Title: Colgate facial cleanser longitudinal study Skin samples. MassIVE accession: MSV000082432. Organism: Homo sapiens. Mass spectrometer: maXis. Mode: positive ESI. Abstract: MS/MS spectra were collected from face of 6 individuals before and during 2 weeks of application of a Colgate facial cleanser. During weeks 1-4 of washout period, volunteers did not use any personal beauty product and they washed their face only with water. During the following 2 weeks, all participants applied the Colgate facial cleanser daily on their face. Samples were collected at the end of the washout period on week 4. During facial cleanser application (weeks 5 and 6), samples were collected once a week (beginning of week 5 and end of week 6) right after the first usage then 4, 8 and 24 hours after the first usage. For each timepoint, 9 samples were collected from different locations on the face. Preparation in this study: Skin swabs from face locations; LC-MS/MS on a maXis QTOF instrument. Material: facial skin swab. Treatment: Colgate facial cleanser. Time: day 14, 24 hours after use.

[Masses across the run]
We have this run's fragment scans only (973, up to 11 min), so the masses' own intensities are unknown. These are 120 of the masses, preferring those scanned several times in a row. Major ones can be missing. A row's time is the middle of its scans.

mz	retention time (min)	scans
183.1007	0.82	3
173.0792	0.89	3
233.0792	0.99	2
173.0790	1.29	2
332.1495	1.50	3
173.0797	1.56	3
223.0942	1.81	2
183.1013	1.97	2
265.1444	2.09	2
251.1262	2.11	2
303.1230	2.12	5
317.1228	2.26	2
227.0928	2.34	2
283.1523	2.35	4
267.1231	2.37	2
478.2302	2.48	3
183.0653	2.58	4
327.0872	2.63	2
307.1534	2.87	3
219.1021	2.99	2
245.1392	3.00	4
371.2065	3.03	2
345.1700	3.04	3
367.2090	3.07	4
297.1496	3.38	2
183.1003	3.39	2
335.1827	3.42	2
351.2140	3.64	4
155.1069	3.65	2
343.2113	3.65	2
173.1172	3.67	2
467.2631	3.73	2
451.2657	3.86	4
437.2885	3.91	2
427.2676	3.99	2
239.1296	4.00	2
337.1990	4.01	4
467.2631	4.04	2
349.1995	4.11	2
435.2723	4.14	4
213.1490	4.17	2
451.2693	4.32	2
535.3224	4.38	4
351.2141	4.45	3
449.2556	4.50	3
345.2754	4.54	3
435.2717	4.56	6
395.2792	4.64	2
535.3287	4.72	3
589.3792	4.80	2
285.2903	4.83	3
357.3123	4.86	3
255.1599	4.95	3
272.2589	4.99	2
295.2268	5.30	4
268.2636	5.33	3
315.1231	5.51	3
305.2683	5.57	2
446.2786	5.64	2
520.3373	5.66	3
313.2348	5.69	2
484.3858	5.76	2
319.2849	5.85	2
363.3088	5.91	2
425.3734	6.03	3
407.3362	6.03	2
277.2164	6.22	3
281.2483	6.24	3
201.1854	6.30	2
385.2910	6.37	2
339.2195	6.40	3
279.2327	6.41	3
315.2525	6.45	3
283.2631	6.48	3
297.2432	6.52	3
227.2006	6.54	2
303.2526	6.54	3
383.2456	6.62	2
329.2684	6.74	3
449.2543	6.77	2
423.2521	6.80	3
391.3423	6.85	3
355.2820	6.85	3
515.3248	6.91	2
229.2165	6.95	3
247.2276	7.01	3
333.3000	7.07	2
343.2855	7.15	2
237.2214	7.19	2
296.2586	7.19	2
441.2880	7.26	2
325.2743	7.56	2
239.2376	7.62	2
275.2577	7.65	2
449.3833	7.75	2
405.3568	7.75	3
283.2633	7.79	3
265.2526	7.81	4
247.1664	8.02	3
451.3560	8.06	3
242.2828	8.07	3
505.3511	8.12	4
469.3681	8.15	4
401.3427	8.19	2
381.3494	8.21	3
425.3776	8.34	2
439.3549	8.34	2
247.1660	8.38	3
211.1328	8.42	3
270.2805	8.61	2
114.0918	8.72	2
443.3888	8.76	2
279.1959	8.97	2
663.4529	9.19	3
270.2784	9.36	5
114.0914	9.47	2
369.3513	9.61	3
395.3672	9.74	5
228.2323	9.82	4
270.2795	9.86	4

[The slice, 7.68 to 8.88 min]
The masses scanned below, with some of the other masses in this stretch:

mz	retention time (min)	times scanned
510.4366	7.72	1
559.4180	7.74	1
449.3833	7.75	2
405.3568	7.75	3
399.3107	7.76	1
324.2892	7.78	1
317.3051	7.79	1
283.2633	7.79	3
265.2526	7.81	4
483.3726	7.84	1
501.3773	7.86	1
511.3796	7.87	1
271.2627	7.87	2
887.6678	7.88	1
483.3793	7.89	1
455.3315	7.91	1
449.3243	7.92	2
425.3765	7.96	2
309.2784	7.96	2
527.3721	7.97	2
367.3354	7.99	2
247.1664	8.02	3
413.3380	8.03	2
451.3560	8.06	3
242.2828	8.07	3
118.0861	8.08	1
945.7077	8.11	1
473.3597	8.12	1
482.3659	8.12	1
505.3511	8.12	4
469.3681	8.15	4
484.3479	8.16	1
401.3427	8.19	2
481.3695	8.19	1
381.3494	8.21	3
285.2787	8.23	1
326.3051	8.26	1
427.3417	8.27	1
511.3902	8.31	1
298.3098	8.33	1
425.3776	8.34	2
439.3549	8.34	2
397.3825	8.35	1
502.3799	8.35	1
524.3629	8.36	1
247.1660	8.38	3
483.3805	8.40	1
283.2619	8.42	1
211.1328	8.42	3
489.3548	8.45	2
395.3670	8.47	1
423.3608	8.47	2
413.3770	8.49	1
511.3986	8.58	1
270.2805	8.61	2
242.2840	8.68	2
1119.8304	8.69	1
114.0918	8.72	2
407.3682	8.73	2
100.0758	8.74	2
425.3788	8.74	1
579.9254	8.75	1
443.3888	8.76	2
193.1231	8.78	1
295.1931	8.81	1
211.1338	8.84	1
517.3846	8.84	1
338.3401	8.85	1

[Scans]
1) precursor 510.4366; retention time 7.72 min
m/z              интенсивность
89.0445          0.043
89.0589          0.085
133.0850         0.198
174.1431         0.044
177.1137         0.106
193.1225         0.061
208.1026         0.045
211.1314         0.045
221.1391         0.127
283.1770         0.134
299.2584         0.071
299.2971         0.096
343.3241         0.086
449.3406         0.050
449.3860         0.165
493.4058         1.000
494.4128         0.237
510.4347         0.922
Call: Tentatively CCCCCCCCCCCCCCCOCCOCCOCCOCCOCCOCCO or a related isomer (C27H56O7, [M+NH4]+). Likely class: Organooxygen compounds.
Assigned peaks: 193.1225 C12H17O2+; 211.1314 C12H19O3+; 283.1770 C12H27O7+; 449.3860 C25H53O6+ (C2H7NO lost); 493.4058 C27H57O7+ (NH3 lost); 510.4347 C27H60NO7+ (precursor)

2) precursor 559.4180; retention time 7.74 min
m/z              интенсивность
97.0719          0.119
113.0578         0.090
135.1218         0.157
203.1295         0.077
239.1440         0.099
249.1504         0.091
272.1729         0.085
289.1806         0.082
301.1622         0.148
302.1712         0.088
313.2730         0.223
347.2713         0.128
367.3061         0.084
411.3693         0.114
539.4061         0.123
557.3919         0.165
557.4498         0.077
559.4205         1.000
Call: Ion formula C29H60NaO8+; adduct and structure open. This ion alone may not settle the call.

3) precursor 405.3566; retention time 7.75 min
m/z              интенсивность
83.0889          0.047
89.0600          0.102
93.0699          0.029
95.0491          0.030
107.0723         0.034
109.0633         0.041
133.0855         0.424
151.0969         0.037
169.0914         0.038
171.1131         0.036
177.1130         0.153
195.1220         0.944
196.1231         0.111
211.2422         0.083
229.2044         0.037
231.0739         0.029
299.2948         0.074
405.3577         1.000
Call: Tentatively 2-[2-[2-(2-pentadecoxyethoxy)ethoxy]ethoxy]ethanol, CCCCCCCCCCCCCCCOCCOCCOCCOCCO or a related isomer (C23H48O5, [M+H]+). Likely class: Organooxygen compounds.
Assigned peaks: 109.0633 C7H9O+; 195.1220 C8H19O5+; 211.2422 C15H31+ (C8H18O5 lost); 299.2948 C19H39O2+ (C4H10O3 lost); 405.3577 C23H49O5+ (precursor)

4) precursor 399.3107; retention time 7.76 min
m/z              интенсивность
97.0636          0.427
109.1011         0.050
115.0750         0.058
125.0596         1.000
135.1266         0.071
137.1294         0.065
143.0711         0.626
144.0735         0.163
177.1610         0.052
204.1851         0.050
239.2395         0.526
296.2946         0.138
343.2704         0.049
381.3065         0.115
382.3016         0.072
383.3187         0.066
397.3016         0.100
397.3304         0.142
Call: Ion formula probably C23H43O5+. A better scan would help confirm this.
Assigned peaks: 97.0636 C6H9O+; 109.1011 C8H13+; 115.0750 C6H11O2+; 125.0596 C7H9O2+; 143.0711 C7H11O3+

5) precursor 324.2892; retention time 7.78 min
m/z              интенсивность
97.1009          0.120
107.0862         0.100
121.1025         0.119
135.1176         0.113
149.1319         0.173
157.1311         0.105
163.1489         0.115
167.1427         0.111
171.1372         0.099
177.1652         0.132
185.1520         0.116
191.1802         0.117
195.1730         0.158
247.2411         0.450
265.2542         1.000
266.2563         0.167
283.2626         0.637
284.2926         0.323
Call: Ion formula probably C20H38NO2+.
Assigned peaks: 97.1009 C7H13+; 107.0862 C8H11+; 135.1176 C10H15+ (C10H23NO2 lost); 149.1319 C11H17+ (C9H21NO2 lost); 163.1489 C12H19+ (C8H19NO2 lost); 167.1427 C11H19O+ (C9H19NO lost); 171.1372 C10H19O2+ (C10H19N lost); 185.1520 C11H21O2+ (C9H17N lost); 191.1802 C14H23+ (C6H15NO2 lost); 195.1730 C13H23O+ (C7H15NO lost); 247.2411 C18H31+ (C2H7NO2 lost); 265.2542 C18H33O+ (C2H5NO lost); 283.2626 C18H35O2+ (C2H3N lost)

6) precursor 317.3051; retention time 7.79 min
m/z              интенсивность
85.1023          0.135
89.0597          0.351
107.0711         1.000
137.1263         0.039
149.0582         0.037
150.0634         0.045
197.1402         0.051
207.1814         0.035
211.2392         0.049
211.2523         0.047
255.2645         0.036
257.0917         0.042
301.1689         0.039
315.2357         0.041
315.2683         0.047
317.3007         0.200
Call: Ion formula probably C19H41O3+. A better scan would help confirm this.
Assigned peaks: 85.1023 C6H13+; 107.0711 C4H11O3+
Possible structures for C19H40O3 [M+H]+ (probability): 2-methoxy-3-pentadecoxypropan-1-ol, CCCCCCCCCCCCCCCOCC(CO)OC: 0.09; 2-(2-pentadecoxyethoxy)ethanol, CCCCCCCCCCCCCCCOCCOCCO: 0.05; none of these: 0.86

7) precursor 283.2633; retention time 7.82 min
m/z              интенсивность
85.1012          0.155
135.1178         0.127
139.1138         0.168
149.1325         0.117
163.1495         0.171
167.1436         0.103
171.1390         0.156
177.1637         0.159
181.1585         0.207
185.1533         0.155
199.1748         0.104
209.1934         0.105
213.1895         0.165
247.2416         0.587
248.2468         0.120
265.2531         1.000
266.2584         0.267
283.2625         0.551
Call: Ion formula C18H35O2+; adduct and structure open.
Assigned peaks: 85.1012 C6H13+ (C12H22O2 lost); 135.1178 C10H15+; 149.1325 C11H17+; 167.1436 C11H19O+ (C7H16O lost); 171.1390 C10H19O2+ (C8H16 lost); 181.1585 C12H21O+ (C6H14O lost); 185.1533 C11H21O2+ (C7H14 lost); 247.2416 C18H31+ (2 H2O lost); 265.2531 C18H33O+ (H2O lost); 283.2625 C18H35O2+ (precursor)

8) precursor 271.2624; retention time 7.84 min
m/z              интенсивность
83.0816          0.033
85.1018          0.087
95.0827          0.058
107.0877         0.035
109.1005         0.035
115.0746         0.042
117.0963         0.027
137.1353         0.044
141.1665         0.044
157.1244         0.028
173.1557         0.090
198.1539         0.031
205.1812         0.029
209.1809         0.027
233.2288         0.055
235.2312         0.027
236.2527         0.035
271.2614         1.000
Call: Ion formula probably C17H35O2+.

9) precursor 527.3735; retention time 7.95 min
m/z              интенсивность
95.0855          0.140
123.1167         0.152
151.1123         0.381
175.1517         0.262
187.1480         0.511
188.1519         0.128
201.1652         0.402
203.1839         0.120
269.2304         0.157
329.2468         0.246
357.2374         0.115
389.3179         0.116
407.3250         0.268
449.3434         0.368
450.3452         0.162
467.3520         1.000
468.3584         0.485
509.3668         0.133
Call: Ion formula C33H51O5+; adduct and structure open.
Assigned peaks: 95.0855 C7H11+; 123.1167 C9H15+; 151.1123 C10H15O+; 187.1480 C14H19+; 329.2468 C22H33O2+ (C11H18O3 lost); 389.3179 C29H41+ (C4H10O5 lost); 449.3434 C31H45O2+ (C2H6O3 lost); 467.3520 C31H47O3+ (C2H4O2 lost)
Possible structures for C33H50O5 [M+H]+ (probability): COC(=O)C12CCC3(C)C(=CCC4C5(C)CCC(=O)C(C)(C)C5CCC43C)C1CC(C)(C)C(OC(C)=O)C2: 0.06; COC(=O)C12CCC(C)=C(C=CC34OC3(C)CCC3C(C)(C)C(OC(C)=O)CCC34C)C1CC(C)(C)CC2: 0.05; none of these: 0.89

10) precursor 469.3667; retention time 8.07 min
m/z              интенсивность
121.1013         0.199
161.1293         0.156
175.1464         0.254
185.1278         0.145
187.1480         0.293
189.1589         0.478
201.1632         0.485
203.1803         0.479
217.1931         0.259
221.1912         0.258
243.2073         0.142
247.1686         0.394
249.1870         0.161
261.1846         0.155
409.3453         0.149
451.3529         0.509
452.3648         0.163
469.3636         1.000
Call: Ion formula C31H49O3+; adduct and structure open.
Assigned peaks: 121.1013 C9H13+; 187.1480 C14H19+; 201.1632 C15H21+; 203.1803 C15H23+; 217.1931 C16H25+; 221.1912 C15H25O+; 247.1686 C16H23O2+; 261.1846 C17H25O2+; 409.3453 C29H45O+ (C2H4O2 lost); 451.3529 C31H47O2+ (H2O lost)
Possible structures for C31H48O3 [M+H]+ (probability): methyl betulonate, C=C(C)C1CCC2(C(=O)OC)CCC3(C)C(CCC4C5(C)CCC(=O)C(C)(C)C5CCC43C)C12: 0.07; Methyl oleanonate, COC(=O)C12CCC(C)(C)CC1C1=CCC3C4(C)CCC(=O)C(C)(C)C4CCC3(C)C1(C)CC2: 0.04; none of these: 0.89

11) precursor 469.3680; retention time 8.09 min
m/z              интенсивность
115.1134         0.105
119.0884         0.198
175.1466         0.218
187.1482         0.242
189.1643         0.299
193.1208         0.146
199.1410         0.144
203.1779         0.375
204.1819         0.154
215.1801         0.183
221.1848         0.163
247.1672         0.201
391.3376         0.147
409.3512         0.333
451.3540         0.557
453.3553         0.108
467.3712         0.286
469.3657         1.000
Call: Ion formula C31H49O3+; adduct and structure open.
Assigned peaks: 175.1466 C13H19+; 187.1482 C14H19+; 189.1643 C14H21+; 193.1208 C12H17O2+; 203.1779 C15H23+; 215.1801 C16H23+; 247.1672 C16H23O2+; 391.3376 C29H43+ (C2H6O3 lost); 451.3540 C31H47O2+ (H2O lost); 469.3657 C31H49O3+ (precursor)

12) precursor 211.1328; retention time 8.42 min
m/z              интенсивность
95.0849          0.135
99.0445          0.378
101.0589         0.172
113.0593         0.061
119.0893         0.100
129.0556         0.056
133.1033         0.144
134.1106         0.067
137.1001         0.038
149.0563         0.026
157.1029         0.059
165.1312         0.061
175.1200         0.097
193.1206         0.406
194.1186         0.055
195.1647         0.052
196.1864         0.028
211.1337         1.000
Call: Ion formula C12H19O3+; adduct and structure open.
Assigned peaks: 95.0849 C7H11+ (C5H8O3 lost); 99.0445 C5H7O2+ (C7H12O lost); 101.0589 C5H9O2+ (C7H10O lost); 113.0593 C6H9O2+ (C6H10O lost); 129.0556 C6H9O3+ (C6H10 lost); 193.1206 C12H17O2+ (H2O lost); 211.1337 C12H19O3+ (precursor)

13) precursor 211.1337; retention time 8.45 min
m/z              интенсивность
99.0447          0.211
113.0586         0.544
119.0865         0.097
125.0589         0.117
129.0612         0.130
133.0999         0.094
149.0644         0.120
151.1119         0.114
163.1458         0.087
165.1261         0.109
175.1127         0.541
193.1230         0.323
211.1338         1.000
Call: Ion C12H19O3+, likely [M+H]+ of C12H18O3; structure open. Likely class: Organooxygen compounds.
Assigned peaks: 99.0447 C5H7O2+ (C7H12O lost); 113.0586 C6H9O2+ (C6H10O lost); 119.0865 C9H11+ (C3H8O3 lost); 125.0589 C7H9O2+ (C5H10O lost); 133.0999 C10H13+ (C2H6O3 lost); 151.1119 C10H15O+ (C2H4O2 lost); 165.1261 C11H17O+ (CH2O2 lost); 175.1127 C12H15O+ (2 H2O lost); 193.1230 C12H17O2+ (H2O lost); 211.1338 C12H19O3+ (precursor)
Possible structures for C12H18O3 [M+H]+ (probability): Jasmonic acid, CCC=CCC1C(=O)CCC1CC(=O)O: 0.36; none of these: 0.64

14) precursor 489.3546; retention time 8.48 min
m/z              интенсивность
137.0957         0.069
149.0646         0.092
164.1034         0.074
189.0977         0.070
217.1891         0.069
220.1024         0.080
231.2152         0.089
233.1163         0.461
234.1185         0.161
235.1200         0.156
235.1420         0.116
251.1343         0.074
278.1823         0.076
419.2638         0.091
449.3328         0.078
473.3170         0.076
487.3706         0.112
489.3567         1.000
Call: Ion formula probably C30H49O5+. A better scan would help confirm this.

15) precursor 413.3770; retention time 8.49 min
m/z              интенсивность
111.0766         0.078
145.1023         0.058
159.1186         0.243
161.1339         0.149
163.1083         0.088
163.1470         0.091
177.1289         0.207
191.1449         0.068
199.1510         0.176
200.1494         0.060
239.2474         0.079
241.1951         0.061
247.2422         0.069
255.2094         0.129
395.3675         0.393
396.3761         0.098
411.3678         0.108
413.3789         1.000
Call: Ion formula C29H49O+; adduct and structure open.

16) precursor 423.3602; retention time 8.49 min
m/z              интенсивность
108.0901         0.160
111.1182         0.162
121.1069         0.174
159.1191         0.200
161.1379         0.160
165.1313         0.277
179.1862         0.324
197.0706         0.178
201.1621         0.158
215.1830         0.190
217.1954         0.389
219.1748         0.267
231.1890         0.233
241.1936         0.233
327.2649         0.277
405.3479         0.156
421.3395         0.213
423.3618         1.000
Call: Ion formula probably C30H47O+. Much of the strong signal is not assigned to this ion.

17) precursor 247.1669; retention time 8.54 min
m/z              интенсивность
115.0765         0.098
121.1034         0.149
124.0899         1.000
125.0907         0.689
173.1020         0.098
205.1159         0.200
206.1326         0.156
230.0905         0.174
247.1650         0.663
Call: Ion formula C12H19N6+; adduct and structure open. A better scan would help confirm this. Much of the strong signal is not assigned to this ion.

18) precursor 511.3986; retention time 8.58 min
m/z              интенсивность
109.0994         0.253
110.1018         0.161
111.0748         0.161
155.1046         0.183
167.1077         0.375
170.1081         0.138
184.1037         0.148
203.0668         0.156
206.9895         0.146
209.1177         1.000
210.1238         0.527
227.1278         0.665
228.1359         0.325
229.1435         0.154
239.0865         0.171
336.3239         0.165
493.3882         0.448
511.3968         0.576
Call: Losses from the precursor: H2O to 493.3882. Fragments with one fitting formula: 167.1077 C10H15O2+.

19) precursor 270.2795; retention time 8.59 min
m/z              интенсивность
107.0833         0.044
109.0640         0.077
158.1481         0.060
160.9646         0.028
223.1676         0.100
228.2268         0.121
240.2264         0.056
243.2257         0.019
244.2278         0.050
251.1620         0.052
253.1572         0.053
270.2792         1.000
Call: Ion formula probably C17H36NO+. A better scan would help confirm this.

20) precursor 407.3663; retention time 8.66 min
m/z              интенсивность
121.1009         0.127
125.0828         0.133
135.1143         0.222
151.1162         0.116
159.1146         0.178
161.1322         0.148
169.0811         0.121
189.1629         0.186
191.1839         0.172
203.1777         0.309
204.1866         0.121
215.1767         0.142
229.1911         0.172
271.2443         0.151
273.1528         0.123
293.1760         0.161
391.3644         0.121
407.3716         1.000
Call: Fragments with one fitting formula: 161.1322 C12H17+, 121.1009 C9H13+.

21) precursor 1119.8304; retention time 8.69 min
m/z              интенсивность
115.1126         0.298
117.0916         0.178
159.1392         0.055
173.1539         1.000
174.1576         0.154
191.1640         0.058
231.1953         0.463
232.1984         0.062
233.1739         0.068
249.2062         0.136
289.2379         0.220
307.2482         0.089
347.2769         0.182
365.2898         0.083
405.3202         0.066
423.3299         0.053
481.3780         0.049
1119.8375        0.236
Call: Fragments with one fitting formula: 117.0916 C6H13O2+, 115.1126 C7H15O+.

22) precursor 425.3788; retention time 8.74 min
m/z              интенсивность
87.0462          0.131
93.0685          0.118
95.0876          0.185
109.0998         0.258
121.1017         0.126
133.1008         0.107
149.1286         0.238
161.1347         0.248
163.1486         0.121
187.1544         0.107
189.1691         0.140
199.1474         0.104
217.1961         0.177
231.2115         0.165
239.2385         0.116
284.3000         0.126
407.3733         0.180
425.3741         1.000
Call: Ion formula C30H49O+; adduct and structure open.

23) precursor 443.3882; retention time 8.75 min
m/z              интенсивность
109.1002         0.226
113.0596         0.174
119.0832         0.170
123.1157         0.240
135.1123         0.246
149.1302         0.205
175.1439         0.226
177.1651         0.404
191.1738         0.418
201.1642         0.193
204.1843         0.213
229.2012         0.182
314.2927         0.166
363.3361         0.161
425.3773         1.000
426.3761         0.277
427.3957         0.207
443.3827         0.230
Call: Ion formula C30H51O2+; adduct and structure open. Much of the strong signal is not assigned to this ion.

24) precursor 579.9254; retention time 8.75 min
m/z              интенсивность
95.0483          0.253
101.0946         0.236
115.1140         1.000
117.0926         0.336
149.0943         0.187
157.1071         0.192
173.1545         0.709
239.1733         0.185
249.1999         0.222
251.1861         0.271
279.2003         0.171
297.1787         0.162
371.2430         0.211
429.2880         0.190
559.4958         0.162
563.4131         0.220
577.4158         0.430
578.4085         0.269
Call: Fragments with one fitting formula: 173.1545 C10H21O2+.

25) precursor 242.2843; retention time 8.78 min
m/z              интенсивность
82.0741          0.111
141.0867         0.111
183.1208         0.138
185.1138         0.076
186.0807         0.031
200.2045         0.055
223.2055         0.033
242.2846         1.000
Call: Ion formula probably C16H36N+.

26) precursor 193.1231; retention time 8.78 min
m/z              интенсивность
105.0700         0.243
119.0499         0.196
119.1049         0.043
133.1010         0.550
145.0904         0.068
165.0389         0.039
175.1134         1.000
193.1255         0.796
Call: Losses from the precursor: H2O to 175.1134, C2H4O2 to 133.1010. Fragments with one fitting formula: 133.1010 C10H13+, 105.0700 C8H9+.

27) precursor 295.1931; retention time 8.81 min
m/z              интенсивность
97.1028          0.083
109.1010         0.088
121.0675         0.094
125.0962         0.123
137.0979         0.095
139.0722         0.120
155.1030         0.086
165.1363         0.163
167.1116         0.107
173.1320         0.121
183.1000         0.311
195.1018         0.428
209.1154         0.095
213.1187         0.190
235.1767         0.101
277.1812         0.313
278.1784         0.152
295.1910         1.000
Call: Losses from the precursor: H2O to 277.1812. Fragments with one fitting formula: 173.1320 C13H17+, 109.1010 C8H13+.

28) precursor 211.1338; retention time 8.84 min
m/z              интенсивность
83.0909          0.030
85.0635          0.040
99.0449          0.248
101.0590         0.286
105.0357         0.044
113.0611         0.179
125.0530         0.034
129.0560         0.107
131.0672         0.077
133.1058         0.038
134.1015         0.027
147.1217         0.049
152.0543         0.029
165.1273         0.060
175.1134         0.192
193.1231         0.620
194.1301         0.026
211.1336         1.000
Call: Ion formula C12H19O3+; adduct and structure open. A better scan would help confirm this.
Assigned peaks: 85.0635 C5H9O+ (C7H10O2 lost); 99.0449 C5H7O2+ (C7H12O lost); 101.0590 C5H9O2+ (C7H10O lost); 165.1273 C11H17O+ (CH2O2 lost); 193.1231 C12H17O2+ (H2O lost); 211.1336 C12H19O3+ (precursor)

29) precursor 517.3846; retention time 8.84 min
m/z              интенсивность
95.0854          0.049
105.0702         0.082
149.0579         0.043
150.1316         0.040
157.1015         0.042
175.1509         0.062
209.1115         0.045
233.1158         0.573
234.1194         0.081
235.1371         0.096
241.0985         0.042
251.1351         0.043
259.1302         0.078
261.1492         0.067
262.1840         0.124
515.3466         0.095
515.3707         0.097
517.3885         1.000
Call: Ion C30H54NaO5+, likely [M+Na]+ of C30H54O5; structure open. A better scan would help confirm this.
Assigned peaks: 95.0854 C7H11+; 105.0702 C8H9+; 149.0579 C7H10NaO2+; 157.1015 C12H13+; 259.1302 C14H20NaO3+; 261.1492 C16H21O3+; 517.3885 C30H54NaO5+ (precursor)

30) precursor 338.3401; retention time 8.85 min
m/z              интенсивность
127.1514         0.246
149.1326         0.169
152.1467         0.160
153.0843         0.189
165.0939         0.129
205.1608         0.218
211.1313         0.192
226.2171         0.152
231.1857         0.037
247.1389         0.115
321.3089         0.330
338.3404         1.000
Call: Ion formula C22H44NO+; adduct and structure open. A better scan would help confirm this.

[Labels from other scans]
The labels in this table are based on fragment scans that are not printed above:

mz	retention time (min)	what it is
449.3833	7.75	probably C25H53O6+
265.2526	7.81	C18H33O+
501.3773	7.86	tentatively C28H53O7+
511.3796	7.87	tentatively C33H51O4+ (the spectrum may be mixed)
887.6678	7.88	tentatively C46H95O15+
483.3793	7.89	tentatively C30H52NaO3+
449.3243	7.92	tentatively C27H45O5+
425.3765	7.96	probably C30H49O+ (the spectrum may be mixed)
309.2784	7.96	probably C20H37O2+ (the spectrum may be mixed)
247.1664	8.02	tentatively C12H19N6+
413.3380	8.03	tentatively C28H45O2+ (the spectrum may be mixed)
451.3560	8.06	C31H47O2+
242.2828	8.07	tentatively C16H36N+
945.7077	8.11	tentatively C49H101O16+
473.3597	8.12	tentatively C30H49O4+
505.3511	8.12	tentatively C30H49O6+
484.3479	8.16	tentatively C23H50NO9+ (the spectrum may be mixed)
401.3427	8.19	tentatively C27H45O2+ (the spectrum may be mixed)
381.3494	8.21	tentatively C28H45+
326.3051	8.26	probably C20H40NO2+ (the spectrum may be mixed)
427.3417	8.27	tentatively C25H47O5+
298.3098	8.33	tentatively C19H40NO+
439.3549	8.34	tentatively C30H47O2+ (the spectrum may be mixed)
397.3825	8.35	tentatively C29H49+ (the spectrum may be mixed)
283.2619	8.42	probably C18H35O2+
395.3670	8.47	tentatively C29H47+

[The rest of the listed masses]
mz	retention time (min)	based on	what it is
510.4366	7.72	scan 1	tentatively CCCCCCCCCCCCCCCOCCOCCOCCOCCOCCOCCO or an isomer, C27H56O7 [M+NH4]+, usually a lab contaminant
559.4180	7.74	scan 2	probably C29H60NaO8+
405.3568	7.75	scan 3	tentatively 2-[2-[2-(2-pentadecoxyethoxy)ethoxy]ethoxy]ethanol or an isomer, C23H48O5 [M+H]+, usually a lab contaminant
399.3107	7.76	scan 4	tentatively C23H43O5+
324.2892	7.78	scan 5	tentatively C20H38NO2+
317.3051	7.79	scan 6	tentatively C19H41O3+
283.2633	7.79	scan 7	C18H35O2+
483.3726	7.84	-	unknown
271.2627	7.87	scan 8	tentatively C17H35O2+
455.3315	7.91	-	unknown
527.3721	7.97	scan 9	C33H51O5+
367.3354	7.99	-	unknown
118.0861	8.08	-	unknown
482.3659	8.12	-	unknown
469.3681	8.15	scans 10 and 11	C31H49O3+
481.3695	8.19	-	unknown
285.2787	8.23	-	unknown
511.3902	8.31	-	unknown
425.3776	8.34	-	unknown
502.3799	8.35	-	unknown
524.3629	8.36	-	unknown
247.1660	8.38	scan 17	probably C12H19N6+ (the spectrum may be mixed)
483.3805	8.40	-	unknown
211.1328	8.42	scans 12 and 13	probably C12H18O3 [M+H]+
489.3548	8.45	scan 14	tentatively C30H49O5+
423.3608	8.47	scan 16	tentatively C30H47O+ (the spectrum may be mixed)
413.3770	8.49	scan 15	probably C29H49O+
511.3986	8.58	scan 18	unknown
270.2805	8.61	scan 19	tentatively C17H36NO+
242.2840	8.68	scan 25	tentatively C16H36N+
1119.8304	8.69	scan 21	unknown
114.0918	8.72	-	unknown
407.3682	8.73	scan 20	unknown
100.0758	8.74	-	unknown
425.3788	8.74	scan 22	probably C30H49O+
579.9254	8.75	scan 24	unknown
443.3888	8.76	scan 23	probably C30H51O2+ (the spectrum may be mixed)
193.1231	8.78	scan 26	unknown
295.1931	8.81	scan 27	unknown
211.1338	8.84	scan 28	probably C12H19O3+
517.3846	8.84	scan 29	probably C30H54O5 [M+Na]+
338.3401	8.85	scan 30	probably C22H44NO+